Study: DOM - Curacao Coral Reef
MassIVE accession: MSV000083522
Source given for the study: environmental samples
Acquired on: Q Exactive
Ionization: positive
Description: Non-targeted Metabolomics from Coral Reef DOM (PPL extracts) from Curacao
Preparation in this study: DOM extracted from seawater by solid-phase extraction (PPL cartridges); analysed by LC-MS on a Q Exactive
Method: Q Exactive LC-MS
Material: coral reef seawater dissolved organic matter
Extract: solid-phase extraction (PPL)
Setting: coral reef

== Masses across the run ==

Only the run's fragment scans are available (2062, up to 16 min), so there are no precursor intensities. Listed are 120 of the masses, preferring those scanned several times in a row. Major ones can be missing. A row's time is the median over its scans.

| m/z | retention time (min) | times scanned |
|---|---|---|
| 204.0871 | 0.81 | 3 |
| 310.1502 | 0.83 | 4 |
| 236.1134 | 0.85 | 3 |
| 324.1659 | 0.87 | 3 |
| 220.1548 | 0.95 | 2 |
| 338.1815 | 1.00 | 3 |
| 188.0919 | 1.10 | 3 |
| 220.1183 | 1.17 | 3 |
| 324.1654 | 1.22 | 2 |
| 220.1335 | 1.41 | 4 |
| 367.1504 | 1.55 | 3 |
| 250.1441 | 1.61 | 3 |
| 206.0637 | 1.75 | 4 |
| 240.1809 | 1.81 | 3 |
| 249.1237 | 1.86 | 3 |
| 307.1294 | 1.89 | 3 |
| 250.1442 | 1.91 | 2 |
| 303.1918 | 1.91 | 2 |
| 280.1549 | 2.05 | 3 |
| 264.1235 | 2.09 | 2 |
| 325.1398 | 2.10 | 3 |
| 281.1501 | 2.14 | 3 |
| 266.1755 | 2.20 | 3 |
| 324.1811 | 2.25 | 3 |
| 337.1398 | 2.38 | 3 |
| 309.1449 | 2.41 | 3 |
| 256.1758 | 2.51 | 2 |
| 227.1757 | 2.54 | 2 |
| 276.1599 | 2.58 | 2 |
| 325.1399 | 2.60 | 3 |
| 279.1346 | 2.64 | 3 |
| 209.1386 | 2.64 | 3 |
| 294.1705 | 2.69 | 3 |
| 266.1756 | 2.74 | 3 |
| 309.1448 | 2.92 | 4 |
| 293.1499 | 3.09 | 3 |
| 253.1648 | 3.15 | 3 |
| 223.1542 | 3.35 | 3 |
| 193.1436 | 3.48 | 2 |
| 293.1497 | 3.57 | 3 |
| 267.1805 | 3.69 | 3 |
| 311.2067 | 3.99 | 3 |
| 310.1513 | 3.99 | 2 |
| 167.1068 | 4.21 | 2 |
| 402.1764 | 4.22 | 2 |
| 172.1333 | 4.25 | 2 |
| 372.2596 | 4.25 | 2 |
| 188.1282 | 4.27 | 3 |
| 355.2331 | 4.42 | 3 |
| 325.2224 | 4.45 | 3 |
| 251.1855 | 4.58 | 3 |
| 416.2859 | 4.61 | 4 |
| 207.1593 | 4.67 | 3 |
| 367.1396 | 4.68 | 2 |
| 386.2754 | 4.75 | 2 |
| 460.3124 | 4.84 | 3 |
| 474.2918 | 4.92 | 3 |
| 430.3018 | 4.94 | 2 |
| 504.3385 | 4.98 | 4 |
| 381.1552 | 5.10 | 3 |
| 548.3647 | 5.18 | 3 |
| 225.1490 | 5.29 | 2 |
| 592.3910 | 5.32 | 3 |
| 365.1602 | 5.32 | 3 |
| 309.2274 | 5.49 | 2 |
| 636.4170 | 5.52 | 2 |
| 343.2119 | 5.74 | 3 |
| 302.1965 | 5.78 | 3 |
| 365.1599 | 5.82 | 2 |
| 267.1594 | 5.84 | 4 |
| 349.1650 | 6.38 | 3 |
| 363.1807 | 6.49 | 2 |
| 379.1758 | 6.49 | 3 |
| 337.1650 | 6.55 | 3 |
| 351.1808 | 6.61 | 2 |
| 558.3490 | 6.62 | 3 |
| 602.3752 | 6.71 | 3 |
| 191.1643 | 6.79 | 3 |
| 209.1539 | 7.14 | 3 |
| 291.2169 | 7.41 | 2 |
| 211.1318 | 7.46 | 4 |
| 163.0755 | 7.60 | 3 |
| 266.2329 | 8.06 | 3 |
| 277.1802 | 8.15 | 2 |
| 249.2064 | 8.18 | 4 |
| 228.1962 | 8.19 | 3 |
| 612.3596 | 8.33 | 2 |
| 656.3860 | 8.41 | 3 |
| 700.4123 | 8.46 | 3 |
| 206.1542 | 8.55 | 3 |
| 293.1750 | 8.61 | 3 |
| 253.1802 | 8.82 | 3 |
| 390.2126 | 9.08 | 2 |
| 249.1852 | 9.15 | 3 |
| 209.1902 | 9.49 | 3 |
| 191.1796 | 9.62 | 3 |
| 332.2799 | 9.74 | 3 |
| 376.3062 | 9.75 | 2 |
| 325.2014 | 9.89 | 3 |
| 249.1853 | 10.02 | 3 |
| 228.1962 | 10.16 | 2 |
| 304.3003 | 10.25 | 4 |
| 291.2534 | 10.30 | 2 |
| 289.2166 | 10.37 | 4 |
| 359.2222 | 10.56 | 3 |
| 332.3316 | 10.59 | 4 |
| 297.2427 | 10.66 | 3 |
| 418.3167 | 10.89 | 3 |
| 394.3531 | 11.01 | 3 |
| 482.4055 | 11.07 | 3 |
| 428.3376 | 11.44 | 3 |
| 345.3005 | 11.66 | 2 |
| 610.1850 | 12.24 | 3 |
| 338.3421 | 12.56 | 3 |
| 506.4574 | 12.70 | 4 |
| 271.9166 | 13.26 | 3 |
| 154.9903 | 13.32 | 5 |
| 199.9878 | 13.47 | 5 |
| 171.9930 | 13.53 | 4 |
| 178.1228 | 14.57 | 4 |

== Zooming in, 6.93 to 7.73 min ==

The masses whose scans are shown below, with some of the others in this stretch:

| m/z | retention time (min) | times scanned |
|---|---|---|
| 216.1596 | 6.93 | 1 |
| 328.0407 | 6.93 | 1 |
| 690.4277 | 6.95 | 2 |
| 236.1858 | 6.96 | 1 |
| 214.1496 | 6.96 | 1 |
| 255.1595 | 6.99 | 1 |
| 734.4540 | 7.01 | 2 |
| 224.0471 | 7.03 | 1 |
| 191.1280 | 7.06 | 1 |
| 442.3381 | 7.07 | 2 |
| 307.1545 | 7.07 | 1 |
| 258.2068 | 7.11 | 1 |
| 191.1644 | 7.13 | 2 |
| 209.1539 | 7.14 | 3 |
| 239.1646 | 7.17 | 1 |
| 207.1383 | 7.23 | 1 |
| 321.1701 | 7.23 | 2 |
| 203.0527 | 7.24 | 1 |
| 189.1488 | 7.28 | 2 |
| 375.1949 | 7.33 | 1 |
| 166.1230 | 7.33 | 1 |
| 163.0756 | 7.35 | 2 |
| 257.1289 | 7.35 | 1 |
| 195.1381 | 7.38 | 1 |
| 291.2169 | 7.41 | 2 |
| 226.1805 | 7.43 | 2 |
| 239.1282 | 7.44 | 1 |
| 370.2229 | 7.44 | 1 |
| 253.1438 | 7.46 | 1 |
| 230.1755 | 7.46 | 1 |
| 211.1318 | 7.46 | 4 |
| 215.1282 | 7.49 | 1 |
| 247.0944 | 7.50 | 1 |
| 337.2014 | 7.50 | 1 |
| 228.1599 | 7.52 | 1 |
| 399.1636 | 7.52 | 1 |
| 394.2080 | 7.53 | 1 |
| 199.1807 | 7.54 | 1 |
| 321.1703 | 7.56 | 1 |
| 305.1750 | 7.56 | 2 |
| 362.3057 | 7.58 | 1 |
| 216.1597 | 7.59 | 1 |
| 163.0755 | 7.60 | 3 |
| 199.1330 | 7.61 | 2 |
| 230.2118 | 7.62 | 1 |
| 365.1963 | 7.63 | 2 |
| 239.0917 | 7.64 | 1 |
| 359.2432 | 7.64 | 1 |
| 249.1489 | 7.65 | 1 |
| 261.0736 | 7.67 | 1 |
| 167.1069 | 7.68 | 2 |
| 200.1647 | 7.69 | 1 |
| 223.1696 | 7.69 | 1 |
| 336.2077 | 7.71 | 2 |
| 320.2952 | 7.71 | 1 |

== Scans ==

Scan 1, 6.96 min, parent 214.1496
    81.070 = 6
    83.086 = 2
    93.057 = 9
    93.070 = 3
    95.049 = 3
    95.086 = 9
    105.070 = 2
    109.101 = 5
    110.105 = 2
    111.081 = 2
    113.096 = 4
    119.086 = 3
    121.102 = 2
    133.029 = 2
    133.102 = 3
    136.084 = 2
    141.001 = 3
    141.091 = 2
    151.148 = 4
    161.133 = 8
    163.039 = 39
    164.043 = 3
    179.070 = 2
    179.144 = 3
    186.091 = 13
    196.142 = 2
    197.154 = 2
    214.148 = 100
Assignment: Fragments with one fitting formula: 151.148 C11H19+. No confident formula. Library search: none.

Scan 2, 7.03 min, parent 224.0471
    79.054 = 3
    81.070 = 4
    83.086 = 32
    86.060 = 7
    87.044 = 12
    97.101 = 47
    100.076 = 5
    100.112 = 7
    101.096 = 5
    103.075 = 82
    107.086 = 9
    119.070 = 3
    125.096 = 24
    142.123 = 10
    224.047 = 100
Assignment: Fragments with one fitting formula: 107.086 C8H11+, 86.060 C4H8NO+. No confident formula. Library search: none.

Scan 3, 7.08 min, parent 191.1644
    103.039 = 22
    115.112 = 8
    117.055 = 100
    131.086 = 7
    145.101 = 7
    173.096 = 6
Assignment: Best ion formula, uncertain: C10H23O3+. A better scan would help confirm this. Much of the strong signal is not assigned to this ion.

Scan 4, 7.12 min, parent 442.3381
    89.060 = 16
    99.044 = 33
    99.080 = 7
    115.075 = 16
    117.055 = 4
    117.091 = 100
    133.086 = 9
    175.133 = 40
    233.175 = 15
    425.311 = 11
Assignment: [M+NH4]+ of C21H44O8; a weak lead is PPG (7), CC(O)COC(C)COC(C)COC(C)COC(C)COC(C)COC(C)CO or something close to it.
Candidates for C21H44O8 [M+NH4]+, with the chance of each:
PPG (7), CC(O)COC(C)COC(C)COC(C)COC(C)COC(C)COC(C)CO: 0.08
OCCCOCCCOCCCOCCCOCCCOCCCOCCCO: 0.03
none of these: 0.89
Peaks:
m/z 89.060 C4H9O2+
m/z 99.044 C5H7O2+
m/z 99.080 C6H11O+
m/z 115.075 C6H11O2+
m/z 117.055 C5H9O3+
m/z 117.091 C6H13O2+
m/z 133.086 C6H13O3+
m/z 175.133 C9H19O3+
m/z 233.175 C12H25O4+
m/z 425.311 C21H45O8+ (NH3 lost)

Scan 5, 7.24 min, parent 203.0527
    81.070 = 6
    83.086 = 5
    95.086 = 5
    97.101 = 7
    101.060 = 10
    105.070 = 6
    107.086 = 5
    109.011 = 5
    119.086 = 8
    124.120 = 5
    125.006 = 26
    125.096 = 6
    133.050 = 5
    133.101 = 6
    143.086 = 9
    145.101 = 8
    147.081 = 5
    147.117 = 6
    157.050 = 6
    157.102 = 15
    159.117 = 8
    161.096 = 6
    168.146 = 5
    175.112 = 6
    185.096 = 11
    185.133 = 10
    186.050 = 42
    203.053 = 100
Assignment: [M+H]+ of C12H10OS; a weak lead is Diphenylsulfoxide, [O-][S+](c1ccccc1)c1ccccc1 or something close to it.

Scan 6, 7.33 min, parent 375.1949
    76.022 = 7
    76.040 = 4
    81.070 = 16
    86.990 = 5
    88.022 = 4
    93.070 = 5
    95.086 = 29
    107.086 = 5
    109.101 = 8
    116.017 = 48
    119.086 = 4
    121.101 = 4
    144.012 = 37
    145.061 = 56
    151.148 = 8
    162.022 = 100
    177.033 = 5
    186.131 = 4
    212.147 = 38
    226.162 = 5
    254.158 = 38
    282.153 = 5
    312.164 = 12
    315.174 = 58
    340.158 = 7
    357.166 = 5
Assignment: Losses from the precursor: C2H4O2 to 315.174. Ranked ion formulas (unconfirmed): C17H31N2O5S+, score 0.55. The first would be C17H30N2O5S as [M+H]+. Under C17H31N2O5S+: fragment formulas: 340.158 C17H26NO4S+, 315.174 C15H27N2O3S+, 282.153 C15H24NO2S+, 254.158 C14H24NOS+, 226.162 C13H24NS+, 212.147 C12H22NS+, 186.131 C10H20NS+, 162.022 C5H8NO3S+, 151.148 C11H19+, 145.061 C5H9N2O3+, 144.012 C5H6NO2S+, 121.101 C9H13+, 119.086 C9H11+, 116.017 C4H6NOS+, 109.101 C8H13+, 107.086 C8H11+, 95.086 C7H11+, 93.070 C7H9+, 88.022 C3H6NS+, 86.990 C3H3OS+, 81.070 C6H9+, 76.040 C2H6NO2+, 76.022 C2H6NS+. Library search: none.

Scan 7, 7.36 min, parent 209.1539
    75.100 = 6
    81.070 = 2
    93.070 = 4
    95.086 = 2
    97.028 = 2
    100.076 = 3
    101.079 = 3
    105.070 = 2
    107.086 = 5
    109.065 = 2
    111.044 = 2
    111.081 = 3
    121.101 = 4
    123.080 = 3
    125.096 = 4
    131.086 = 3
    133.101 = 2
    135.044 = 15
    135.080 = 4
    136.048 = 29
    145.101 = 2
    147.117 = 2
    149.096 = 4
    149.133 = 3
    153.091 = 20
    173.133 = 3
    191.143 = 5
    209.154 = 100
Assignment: Ion C13H21O2+, likely [M+H]+ of C13H20O2; structure open.
Peaks:
m/z 81.070 C6H9+ (C7H12O2 lost)
m/z 93.070 C7H9+ (C6H12O2 lost)
m/z 95.086 C7H11+ (C6H10O2 lost)
m/z 97.028 C5H5O2+ (C8H16 lost)
m/z 105.070 C8H9+ (C5H12O2 lost)
m/z 107.086 C8H11+ (C5H10O2 lost)
m/z 109.065 C7H9O+ (C6H12O lost)
m/z 111.044 C6H7O2+ (C7H14 lost)
m/z 111.081 C7H11O+ (C6H10O lost)
m/z 121.101 C9H13+ (C4H8O2 lost)
m/z 123.080 C8H11O+ (C5H10O lost)
m/z 125.096 C8H13O+ (C5H8O lost)
m/z 131.086 C10H11+
m/z 133.101 C10H13+ (C3H8O2 lost)
m/z 135.080 C9H11O+ (C4H10O lost)
m/z 145.101 C11H13+
m/z 147.117 C11H15+ (C2H6O2 lost)
m/z 149.096 C10H13O+ (C3H8O lost)
m/z 149.133 C11H17+ (C2H4O2 lost)
m/z 153.091 C9H13O2+ (C4H8 lost)
m/z 173.133 C13H17+ (2 H2O lost)
m/z 191.143 C13H19O+ (H2O lost)
m/z 209.154 C13H21O2+ precursor

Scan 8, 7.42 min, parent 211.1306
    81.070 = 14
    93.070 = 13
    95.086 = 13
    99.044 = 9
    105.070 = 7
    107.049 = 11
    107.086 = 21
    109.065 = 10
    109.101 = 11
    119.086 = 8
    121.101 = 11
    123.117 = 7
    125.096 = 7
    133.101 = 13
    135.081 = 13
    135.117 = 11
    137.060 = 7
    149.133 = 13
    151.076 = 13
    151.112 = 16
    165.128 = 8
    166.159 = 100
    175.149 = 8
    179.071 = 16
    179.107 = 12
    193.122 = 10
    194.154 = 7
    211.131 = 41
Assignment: Best ion formula, uncertain: C10H20NaO3+. This ion alone may not settle the call.

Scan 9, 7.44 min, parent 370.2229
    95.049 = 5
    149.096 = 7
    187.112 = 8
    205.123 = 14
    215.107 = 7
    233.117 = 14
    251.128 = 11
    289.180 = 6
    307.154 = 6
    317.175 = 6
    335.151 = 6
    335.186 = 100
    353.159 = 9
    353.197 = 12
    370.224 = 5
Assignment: Ion C19H32NO6+, likely [M+NH4]+ of C19H28O6; structure open.
Peaks:
m/z 95.049 C6H7O+
m/z 149.096 C10H13O+
m/z 187.112 C13H15O+
m/z 205.123 C13H17O2+ (C6H15NO4 lost)
m/z 251.128 C14H19O4+ (C5H13NO2 lost)
m/z 289.180 C18H25O3+
m/z 307.154 C17H23O5+
m/z 317.175 C19H25O4+ (2 H2O + NH3 lost)
m/z 335.186 C19H27O5+ (H2O + NH3 lost)
m/z 353.197 C19H29O6+ (NH3 lost)
m/z 370.224 C19H32NO6+ precursor

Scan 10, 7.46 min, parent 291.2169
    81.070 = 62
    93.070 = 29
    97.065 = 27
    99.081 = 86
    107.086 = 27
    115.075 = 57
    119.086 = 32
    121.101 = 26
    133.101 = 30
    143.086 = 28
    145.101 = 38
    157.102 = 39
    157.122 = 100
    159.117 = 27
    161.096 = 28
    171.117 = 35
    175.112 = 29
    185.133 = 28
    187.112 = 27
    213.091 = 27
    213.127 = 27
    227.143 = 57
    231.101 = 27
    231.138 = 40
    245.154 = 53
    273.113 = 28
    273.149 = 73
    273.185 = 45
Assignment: Best ion formula, uncertain: C15H31O5+. A better scan would help confirm this.
Peaks:
m/z 81.070 C6H9+
m/z 93.070 C7H9+
m/z 97.065 C6H9O+
m/z 99.081 C6H11O+ (C9H20O4 lost)
m/z 107.086 C8H11+
m/z 115.075 C6H11O2+ (C9H20O3 lost)
m/z 119.086 C9H11+
m/z 121.101 C9H13+
m/z 133.101 C10H13+
m/z 143.086 C11H11+
m/z 145.101 C11H13+
m/z 157.102 C12H13+
m/z 157.122 C9H17O2+ (C6H14O3 lost)
m/z 159.117 C12H15+
m/z 175.112 C12H15O+

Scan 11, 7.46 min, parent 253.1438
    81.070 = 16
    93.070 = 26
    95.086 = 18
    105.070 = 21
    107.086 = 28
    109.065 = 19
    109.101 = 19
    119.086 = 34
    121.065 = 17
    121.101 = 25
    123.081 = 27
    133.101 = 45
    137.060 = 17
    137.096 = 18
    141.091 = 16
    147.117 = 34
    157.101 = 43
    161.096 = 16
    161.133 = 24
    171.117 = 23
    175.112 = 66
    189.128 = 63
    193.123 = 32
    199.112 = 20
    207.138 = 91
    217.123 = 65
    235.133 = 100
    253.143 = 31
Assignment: Ion C14H21O4+, likely [M+H]+ of C14H20O4; structure open.
Peaks:
m/z 81.070 C6H9+ (C8H12O4 lost)
m/z 93.070 C7H9+ (C7H12O4 lost)
m/z 95.086 C7H11+ (C7H10O4 lost)
m/z 105.070 C8H9+ (C6H12O4 lost)
m/z 107.086 C8H11+ (C6H10O4 lost)
m/z 109.065 C7H9O+ (C7H12O3 lost)
m/z 109.101 C8H13+ (C6H8O4 lost)
m/z 119.086 C9H11+ (C5H10O4 lost)
m/z 121.065 C8H9O+ (C6H12O3 lost)
m/z 121.101 C9H13+ (C5H8O4 lost)
m/z 123.081 C8H11O+ (C6H10O3 lost)
m/z 133.101 C10H13+ (C4H8O4 lost)
m/z 137.060 C8H9O2+ (C6H12O2 lost)
m/z 137.096 C9H13O+ (C5H8O3 lost)
m/z 141.091 C8H13O2+ (C6H8O2 lost)
m/z 147.117 C11H15+ (C3H6O4 lost)
m/z 157.101 C12H13+
m/z 161.096 C11H13O+ (C3H8O3 lost)
m/z 161.133 C12H17+ (C2H4O4 lost)
m/z 171.117 C13H15+
m/z 175.112 C12H15O+ (C2H6O3 lost)
m/z 189.128 C13H17O+ (CH2O2 + H2O lost)
m/z 193.123 C12H17O2+ (C2H4O2 lost)
m/z 199.112 C14H15O+ (3 H2O lost)
m/z 207.138 C13H19O2+ (CH2O2 lost)
m/z 217.123 C14H17O2+ (2 H2O lost)
m/z 235.133 C14H19O3+ (H2O lost)
m/z 253.143 C14H21O4+ precursor

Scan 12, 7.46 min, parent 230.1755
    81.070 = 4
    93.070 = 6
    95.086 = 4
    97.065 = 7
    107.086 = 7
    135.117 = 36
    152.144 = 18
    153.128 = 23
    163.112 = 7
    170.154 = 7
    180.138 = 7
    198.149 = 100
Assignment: Ion C12H24NO3+, likely [M+H]+ of C12H23NO3; structure open. Likely class: Fatty Acyls.
Peaks:
m/z 81.070 C6H9+ (C6H15NO3 lost)
m/z 93.070 C7H9+
m/z 95.086 C7H11+ (C5H13NO3 lost)
m/z 97.065 C6H9O+ (C6H15NO2 lost)
m/z 107.086 C8H11+
m/z 135.117 C10H15+
m/z 152.144 C10H18N+ (C2H6O3 lost)
m/z 153.128 C10H17O+ (C2H7NO2 lost)
m/z 163.112 C11H15O+
m/z 170.154 C10H20NO+ (C2H4O2 lost)
m/z 180.138 C11H18NO+
m/z 198.149 C11H20NO2+ (CH4O lost)

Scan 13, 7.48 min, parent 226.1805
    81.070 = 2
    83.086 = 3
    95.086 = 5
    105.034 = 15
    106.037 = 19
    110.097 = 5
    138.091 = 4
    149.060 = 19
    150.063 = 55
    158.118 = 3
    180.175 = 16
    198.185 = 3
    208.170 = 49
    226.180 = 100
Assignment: Ion formula C13H24NO2+; adduct and structure open. A better scan would help confirm this.

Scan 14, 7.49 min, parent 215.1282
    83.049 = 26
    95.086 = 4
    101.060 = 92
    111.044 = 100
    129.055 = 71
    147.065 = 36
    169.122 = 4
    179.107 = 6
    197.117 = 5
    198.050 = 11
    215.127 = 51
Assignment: Ion formula C11H19O4+; adduct and structure open.
Peaks:
m/z 83.049 C5H7O+ (C6H12O3 lost)
m/z 95.086 C7H11+ (C4H8O4 lost)
m/z 101.060 C5H9O2+ (C6H10O2 lost)
m/z 111.044 C6H7O2+ (C5H12O2 lost)
m/z 129.055 C6H9O3+ (C5H10O lost)
m/z 147.065 C6H11O4+ (C5H8 lost)
m/z 169.122 C10H17O2+ (CH2O2 lost)
m/z 179.107 C11H15O2+ (2 H2O lost)
m/z 197.117 C11H17O3+ (H2O lost)
m/z 215.127 C11H19O4+ precursor

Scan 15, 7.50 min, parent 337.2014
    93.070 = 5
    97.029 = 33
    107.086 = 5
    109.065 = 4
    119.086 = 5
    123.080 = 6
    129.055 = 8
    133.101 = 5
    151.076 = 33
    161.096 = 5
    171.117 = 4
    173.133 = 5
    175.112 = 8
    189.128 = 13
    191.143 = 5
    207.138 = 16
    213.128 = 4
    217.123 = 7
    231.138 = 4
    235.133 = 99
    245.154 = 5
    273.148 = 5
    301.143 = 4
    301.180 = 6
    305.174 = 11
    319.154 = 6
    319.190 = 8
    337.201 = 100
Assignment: Ion formula C19H29O5+; adduct and structure open.
Peaks:
m/z 93.070 C7H9+
m/z 97.029 C5H5O2+
m/z 107.086 C8H11+
m/z 109.065 C7H9O+
m/z 119.086 C9H11+
m/z 123.080 C8H11O+
m/z 129.055 C6H9O3+
m/z 133.101 C10H13+
m/z 151.076 C9H11O2+ (C10H18O3 lost)
m/z 161.096 C11H13O+ (C8H16O4 lost)
m/z 171.117 C13H15+ (C6H14O5 lost)
m/z 173.133 C13H17+ (C6H12O5 lost)
m/z 175.112 C12H15O+ (C7H14O4 lost)
m/z 189.128 C13H17O+ (C6H12O4 lost)
m/z 191.143 C13H19O+ (C6H10O4 lost)
m/z 207.138 C13H19O2+ (C6H10O3 lost)
m/z 217.123 C14H17O2+ (C5H12O3 lost)
m/z 231.138 C15H19O2+ (C4H10O3 lost)
m/z 235.133 C14H19O3+ (C5H10O2 lost)
m/z 245.154 C16H21O2+ (C3H8O3 lost)
m/z 273.148 C17H21O3+
m/z 301.180 C19H25O3+ (2 H2O lost)
m/z 305.174 C18H25O4+ (CH4O lost)
m/z 319.190 C19H27O4+ (H2O lost)
m/z 337.201 C19H29O5+ precursor

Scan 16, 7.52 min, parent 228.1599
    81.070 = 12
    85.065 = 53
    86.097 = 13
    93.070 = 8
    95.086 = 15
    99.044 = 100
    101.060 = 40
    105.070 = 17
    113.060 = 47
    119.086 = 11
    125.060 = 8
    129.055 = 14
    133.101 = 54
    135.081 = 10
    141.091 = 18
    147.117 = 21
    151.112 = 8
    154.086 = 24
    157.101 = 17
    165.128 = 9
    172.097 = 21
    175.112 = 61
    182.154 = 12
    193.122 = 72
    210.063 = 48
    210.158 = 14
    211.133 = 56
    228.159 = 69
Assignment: Ion formula C12H22NO3+; adduct and structure open.
Peaks:
m/z 81.070 C6H9+ (C6H13NO3 lost)
m/z 85.065 C5H9O+ (C7H13NO2 lost)
m/z 93.070 C7H9+ (C5H13NO3 lost)
m/z 95.086 C7H11+ (C5H11NO3 lost)
m/z 99.044 C5H7O2+ (C7H15NO lost)
m/z 101.060 C5H9O2+ (C7H13NO lost)
m/z 105.070 C8H9+
m/z 113.060 C6H9O2+ (C6H13NO lost)
m/z 119.086 C9H11+
m/z 125.060 C7H9O2+ (C5H13NO lost)
m/z 129.055 C6H9O3+ (C6H13N lost)
m/z 133.101 C10H13+
m/z 135.081 C9H11O+
m/z 141.091 C8H13O2+ (C4H9NO lost)
m/z 147.117 C11H15+
m/z 151.112 C10H15O+ (C2H7NO2 lost)
m/z 154.086 C8H12NO2+ (C4H10O lost)
m/z 157.101 C12H13+
m/z 165.128 C11H17O+ (CH5NO2 lost)
m/z 172.097 C8H14NO3+ (C4H8 lost)
m/z 175.112 C12H15O+ (2 H2O + NH3 lost)
m/z 182.154 C11H20NO+ (CH2O2 lost)
m/z 193.122 C12H17O2+ (H2O + NH3 lost)
m/z 211.133 C12H19O3+ (NH3 lost)
m/z 228.159 C12H22NO3+ precursor

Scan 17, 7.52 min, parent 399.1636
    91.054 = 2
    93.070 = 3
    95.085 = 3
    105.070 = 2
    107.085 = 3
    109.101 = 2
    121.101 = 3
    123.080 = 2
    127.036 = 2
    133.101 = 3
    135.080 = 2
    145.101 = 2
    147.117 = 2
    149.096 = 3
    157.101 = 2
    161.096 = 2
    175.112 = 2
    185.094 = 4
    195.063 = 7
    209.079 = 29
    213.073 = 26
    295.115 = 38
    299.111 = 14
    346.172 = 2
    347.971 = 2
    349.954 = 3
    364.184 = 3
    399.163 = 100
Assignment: Ion C17H28NaO9+, likely [M+Na]+ of C17H28O9; structure open. Likely class: Carboxylic acids and derivatives.
Candidates for C17H28O9 [M+Na]+, with the chance of each:
COC(=O)CC(C)OC(=O)CC(C)OC(=O)CC(C)OC(=O)CC(C)O (in silico): 0.15
none of these: 0.85
Peaks:
m/z 91.054 C7H7+
m/z 93.070 C7H9+
m/z 95.085 C7H11+
m/z 105.070 C8H9+
m/z 107.085 C8H11+
m/z 109.101 C8H13+
m/z 121.101 C9H13+
m/z 123.080 C8H11O+
m/z 127.036 C4H8NaO3+
m/z 133.101 C10H13+
m/z 135.080 C9H11O+
m/z 145.101 C11H13+
m/z 147.117 C11H15+
m/z 149.096 C10H13O+
m/z 157.101 C12H13+
m/z 161.096 C11H13O+
m/z 175.112 C12H15O+
m/z 185.094 C11H14NaO+
m/z 195.063 C8H12NaO4+
m/z 209.079 C9H14NaO4+ (C8H14O5 lost)
m/z 213.073 C8H14NaO5+ (C9H14O4 lost)
m/z 295.115 C13H20NaO6+ (C4H8O3 lost)
m/z 299.111 C12H20NaO7+ (C5H8O2 lost)
m/z 399.163 C17H28NaO9+ precursor

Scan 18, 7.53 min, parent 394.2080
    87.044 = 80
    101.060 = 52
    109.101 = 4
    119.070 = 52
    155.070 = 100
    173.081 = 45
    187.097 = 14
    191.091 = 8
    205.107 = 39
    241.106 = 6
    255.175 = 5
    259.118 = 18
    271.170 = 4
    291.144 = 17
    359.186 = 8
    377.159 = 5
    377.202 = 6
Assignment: Elutes with scan 17, and the two masses fit one molecule, C17H28O9, as [M+Na]+ there and [M+NH4]+ here. So this ion is probably C17H32NO9+.
Peaks:
m/z 87.044 C4H7O2+
m/z 101.060 C5H9O2+
m/z 109.101 C8H13+
m/z 119.070 C5H11O3+
m/z 155.070 C8H11O3+
m/z 173.081 C8H13O4+
m/z 187.097 C9H15O4+
m/z 191.091 C8H15O5+
m/z 205.107 C9H17O5+ (C8H15NO4 lost)
m/z 259.118 C12H19O6+ (C5H13NO3 lost)
m/z 291.144 C13H23O7+ (C4H9NO2 lost)

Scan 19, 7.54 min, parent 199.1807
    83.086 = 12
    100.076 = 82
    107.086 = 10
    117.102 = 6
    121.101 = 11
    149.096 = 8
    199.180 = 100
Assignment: Ion C11H23N2O+, likely [M+H]+ of C11H22N2O; structure open.
Peaks:
m/z 83.086 C6H11+ (C5H12N2O lost)
m/z 100.076 C5H10NO+ (C6H13N lost)
m/z 107.086 C8H11+
m/z 117.102 C5H13N2O+ (C6H10 lost)
m/z 121.101 C9H13+
m/z 199.180 C11H23N2O+ precursor

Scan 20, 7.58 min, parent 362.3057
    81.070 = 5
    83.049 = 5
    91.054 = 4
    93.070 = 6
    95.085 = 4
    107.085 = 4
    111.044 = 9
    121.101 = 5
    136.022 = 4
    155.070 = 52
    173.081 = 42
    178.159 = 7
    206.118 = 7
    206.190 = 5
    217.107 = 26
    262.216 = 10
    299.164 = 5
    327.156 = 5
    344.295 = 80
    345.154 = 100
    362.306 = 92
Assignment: Best ion formula, uncertain: C23H40NO2+. Much of the strong signal is not assigned to this ion.

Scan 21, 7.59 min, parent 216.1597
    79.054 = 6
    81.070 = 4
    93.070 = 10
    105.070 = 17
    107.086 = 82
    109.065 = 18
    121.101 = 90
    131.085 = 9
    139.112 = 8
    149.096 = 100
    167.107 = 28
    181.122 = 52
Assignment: Ion C11H22NO3+, likely [M+NH4]+ of C11H18O3; structure open.
Peaks:
m/z 79.054 C6H7+
m/z 81.070 C6H9+ (C5H13NO3 lost)
m/z 93.070 C7H9+
m/z 105.070 C8H9+
m/z 107.086 C8H11+
m/z 109.065 C7H9O+
m/z 121.101 C9H13+
m/z 131.085 C10H11+
m/z 139.112 C9H15O+ (C2H7NO2 lost)
m/z 149.096 C10H13O+
m/z 167.107 C10H15O2+
m/z 181.122 C11H17O2+ (H2O + NH3 lost)

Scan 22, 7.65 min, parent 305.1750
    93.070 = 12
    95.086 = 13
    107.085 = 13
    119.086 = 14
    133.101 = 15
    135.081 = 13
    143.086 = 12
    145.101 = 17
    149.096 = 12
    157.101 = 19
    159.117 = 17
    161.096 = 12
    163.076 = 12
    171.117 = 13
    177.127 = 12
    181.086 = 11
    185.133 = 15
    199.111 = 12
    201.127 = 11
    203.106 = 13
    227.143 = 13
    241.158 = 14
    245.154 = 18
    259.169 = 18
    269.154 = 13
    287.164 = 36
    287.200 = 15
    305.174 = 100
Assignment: Ion formula C18H25O4+; adduct and structure open.
Peaks:
m/z 93.070 C7H9+
m/z 95.086 C7H11+
m/z 107.085 C8H11+ (C10H14O4 lost)
m/z 119.086 C9H11+ (C9H14O4 lost)
m/z 133.101 C10H13+ (C8H12O4 lost)
m/z 135.081 C9H11O+ (C9H14O3 lost)
m/z 143.086 C11H11+ (C7H14O4 lost)
m/z 145.101 C11H13+ (C7H12O4 lost)
m/z 149.096 C10H13O+ (C8H12O3 lost)
m/z 157.101 C12H13+ (C6H12O4 lost)
m/z 159.117 C12H15+ (C6H10O4 lost)
m/z 161.096 C11H13O+ (C7H12O3 lost)
m/z 163.076 C10H11O2+ (C8H14O2 lost)
m/z 171.117 C13H15+ (C5H10O4 lost)
m/z 177.127 C12H17O+ (C6H8O3 lost)
m/z 181.086 C10H13O3+ (C8H12O lost)
m/z 185.133 C14H17+ (C4H8O4 lost)
m/z 199.111 C14H15O+ (C4H10O3 lost)
m/z 201.127 C14H17O+ (C4H8O3 lost)
m/z 203.106 C13H15O2+ (C5H10O2 lost)
m/z 227.143 C16H19O+ (C2H6O3 lost)
m/z 241.158 C17H21O+ (CH2O2 + H2O lost)
m/z 245.154 C16H21O2+ (C2H4O2 lost)
m/z 259.169 C17H23O2+ (CH2O2 lost)
m/z 269.154 C18H21O2+ (2 H2O lost)
m/z 287.164 C18H23O3+ (H2O lost)
m/z 305.174 C18H25O4+ precursor

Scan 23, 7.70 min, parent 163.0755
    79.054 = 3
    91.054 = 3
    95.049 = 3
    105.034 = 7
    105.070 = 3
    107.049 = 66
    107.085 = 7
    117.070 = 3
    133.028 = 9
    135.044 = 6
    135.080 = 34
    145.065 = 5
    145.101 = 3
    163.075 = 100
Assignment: Ion formula C10H11O2+; adduct and structure open.
Peaks:
m/z 79.054 C6H7+ (C4H4O2 lost)
m/z 91.054 C7H7+ (C3H4O2 lost)
m/z 95.049 C6H7O+ (C4H4O lost)
m/z 105.034 C7H5O+ (C3H6O lost)
m/z 105.070 C8H9+ (C2H2O2 lost)
m/z 107.049 C7H7O+ (C3H4O lost)
m/z 107.085 C8H11+ (C2O2 lost)
m/z 117.070 C9H9+ (CH2O2 lost)
m/z 133.028 C8H5O2+ (C2H6 lost)
m/z 135.044 C8H7O2+ (C2H4 lost)
m/z 135.080 C9H11O+ (CO lost)
m/z 145.065 C10H9O+ (H2O lost)
m/z 163.075 C10H11O2+ precursor

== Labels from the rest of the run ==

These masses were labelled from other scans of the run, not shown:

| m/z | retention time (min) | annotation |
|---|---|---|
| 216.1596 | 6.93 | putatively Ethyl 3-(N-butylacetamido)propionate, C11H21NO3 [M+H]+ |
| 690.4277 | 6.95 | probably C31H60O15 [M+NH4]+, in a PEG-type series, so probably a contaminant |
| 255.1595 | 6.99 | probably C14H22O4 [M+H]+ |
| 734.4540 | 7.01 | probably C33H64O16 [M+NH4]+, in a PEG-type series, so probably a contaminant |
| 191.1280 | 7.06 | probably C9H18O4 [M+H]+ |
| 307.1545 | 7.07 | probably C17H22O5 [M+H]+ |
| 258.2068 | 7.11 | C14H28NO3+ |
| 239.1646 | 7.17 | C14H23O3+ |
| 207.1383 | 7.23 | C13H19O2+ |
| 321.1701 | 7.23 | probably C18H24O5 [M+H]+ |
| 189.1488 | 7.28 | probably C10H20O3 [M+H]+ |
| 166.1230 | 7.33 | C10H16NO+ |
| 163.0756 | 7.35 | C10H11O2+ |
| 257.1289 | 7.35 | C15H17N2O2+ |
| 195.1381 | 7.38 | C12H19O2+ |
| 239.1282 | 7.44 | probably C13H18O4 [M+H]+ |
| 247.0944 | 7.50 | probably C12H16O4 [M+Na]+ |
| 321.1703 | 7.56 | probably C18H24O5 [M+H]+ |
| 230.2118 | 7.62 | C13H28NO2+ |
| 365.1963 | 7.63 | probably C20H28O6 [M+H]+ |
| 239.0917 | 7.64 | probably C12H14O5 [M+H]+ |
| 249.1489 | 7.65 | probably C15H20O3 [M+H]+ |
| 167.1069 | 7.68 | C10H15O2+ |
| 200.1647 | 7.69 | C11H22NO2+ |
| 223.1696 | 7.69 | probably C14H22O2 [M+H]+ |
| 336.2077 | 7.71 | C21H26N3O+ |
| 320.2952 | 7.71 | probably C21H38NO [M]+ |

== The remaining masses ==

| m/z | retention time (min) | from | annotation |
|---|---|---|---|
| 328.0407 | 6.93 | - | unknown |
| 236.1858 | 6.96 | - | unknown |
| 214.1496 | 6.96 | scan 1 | unknown |
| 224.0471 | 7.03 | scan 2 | unknown |
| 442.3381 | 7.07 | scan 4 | tentatively PPG (7) or an isomer, C21H44O8 [M+NH4]+, usually a lab contaminant |
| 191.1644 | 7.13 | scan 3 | tentatively C10H23O3+ (the spectrum may be mixed) |
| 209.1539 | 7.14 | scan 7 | probably C13H20O2 [M+H]+ |
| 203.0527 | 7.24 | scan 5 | tentatively Diphenylsulfoxide or an isomer, C12H10OS [M+H]+, usually a lab contaminant |
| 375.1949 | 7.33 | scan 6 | unknown |
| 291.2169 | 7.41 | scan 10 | tentatively C15H31O5+ |
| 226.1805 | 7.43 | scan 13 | probably C13H24NO2+ |
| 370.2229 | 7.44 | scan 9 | probably C19H28O6 [M+NH4]+ |
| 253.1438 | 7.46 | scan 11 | probably C14H20O4 [M+H]+ |
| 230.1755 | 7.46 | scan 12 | probably C12H23NO3 [M+H]+ |
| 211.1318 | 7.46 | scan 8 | tentatively C10H20NaO3+ |
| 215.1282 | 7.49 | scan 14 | C11H19O4+ |
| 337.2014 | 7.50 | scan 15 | C19H29O5+ |
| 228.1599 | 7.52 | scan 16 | C12H22NO3+ |
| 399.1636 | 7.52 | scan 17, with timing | probably [M+Na]+ of the molecule that gives 394.2080 (C17H28O9) |
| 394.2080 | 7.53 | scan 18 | probably C17H28O9 [M+NH4]+ |
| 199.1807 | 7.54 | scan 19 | probably C11H22N2O [M+H]+ |
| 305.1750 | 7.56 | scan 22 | C18H25O4+ |
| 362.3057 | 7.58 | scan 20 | tentatively C23H40NO2+ (the spectrum may be mixed) |
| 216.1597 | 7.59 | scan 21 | probably C11H18O3 [M+NH4]+ |
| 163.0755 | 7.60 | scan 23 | C10H11O2+ |
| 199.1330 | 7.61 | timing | probably [M+H]+ of the molecule that gives 216.1597 (C11H18O3) |
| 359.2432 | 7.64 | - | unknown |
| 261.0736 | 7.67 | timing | probably [M+Na]+ of the molecule that gives 239.0917 (C12H14O5) |

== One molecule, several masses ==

- At 7.53 min, 2 masses probably come from one molecule, C17H28O9: 394.2080 [M+NH4]+ and 399.1636 [M+Na]+.
- At 7.59 min, 2 masses probably come from one molecule, C11H18O3: 216.1597 [M+NH4]+ and 199.1330 [M+H]+.
- At 7.64 min, 2 masses probably come from one molecule, C12H14O5: 239.0917 [M+H]+ and 261.0736 [M+Na]+.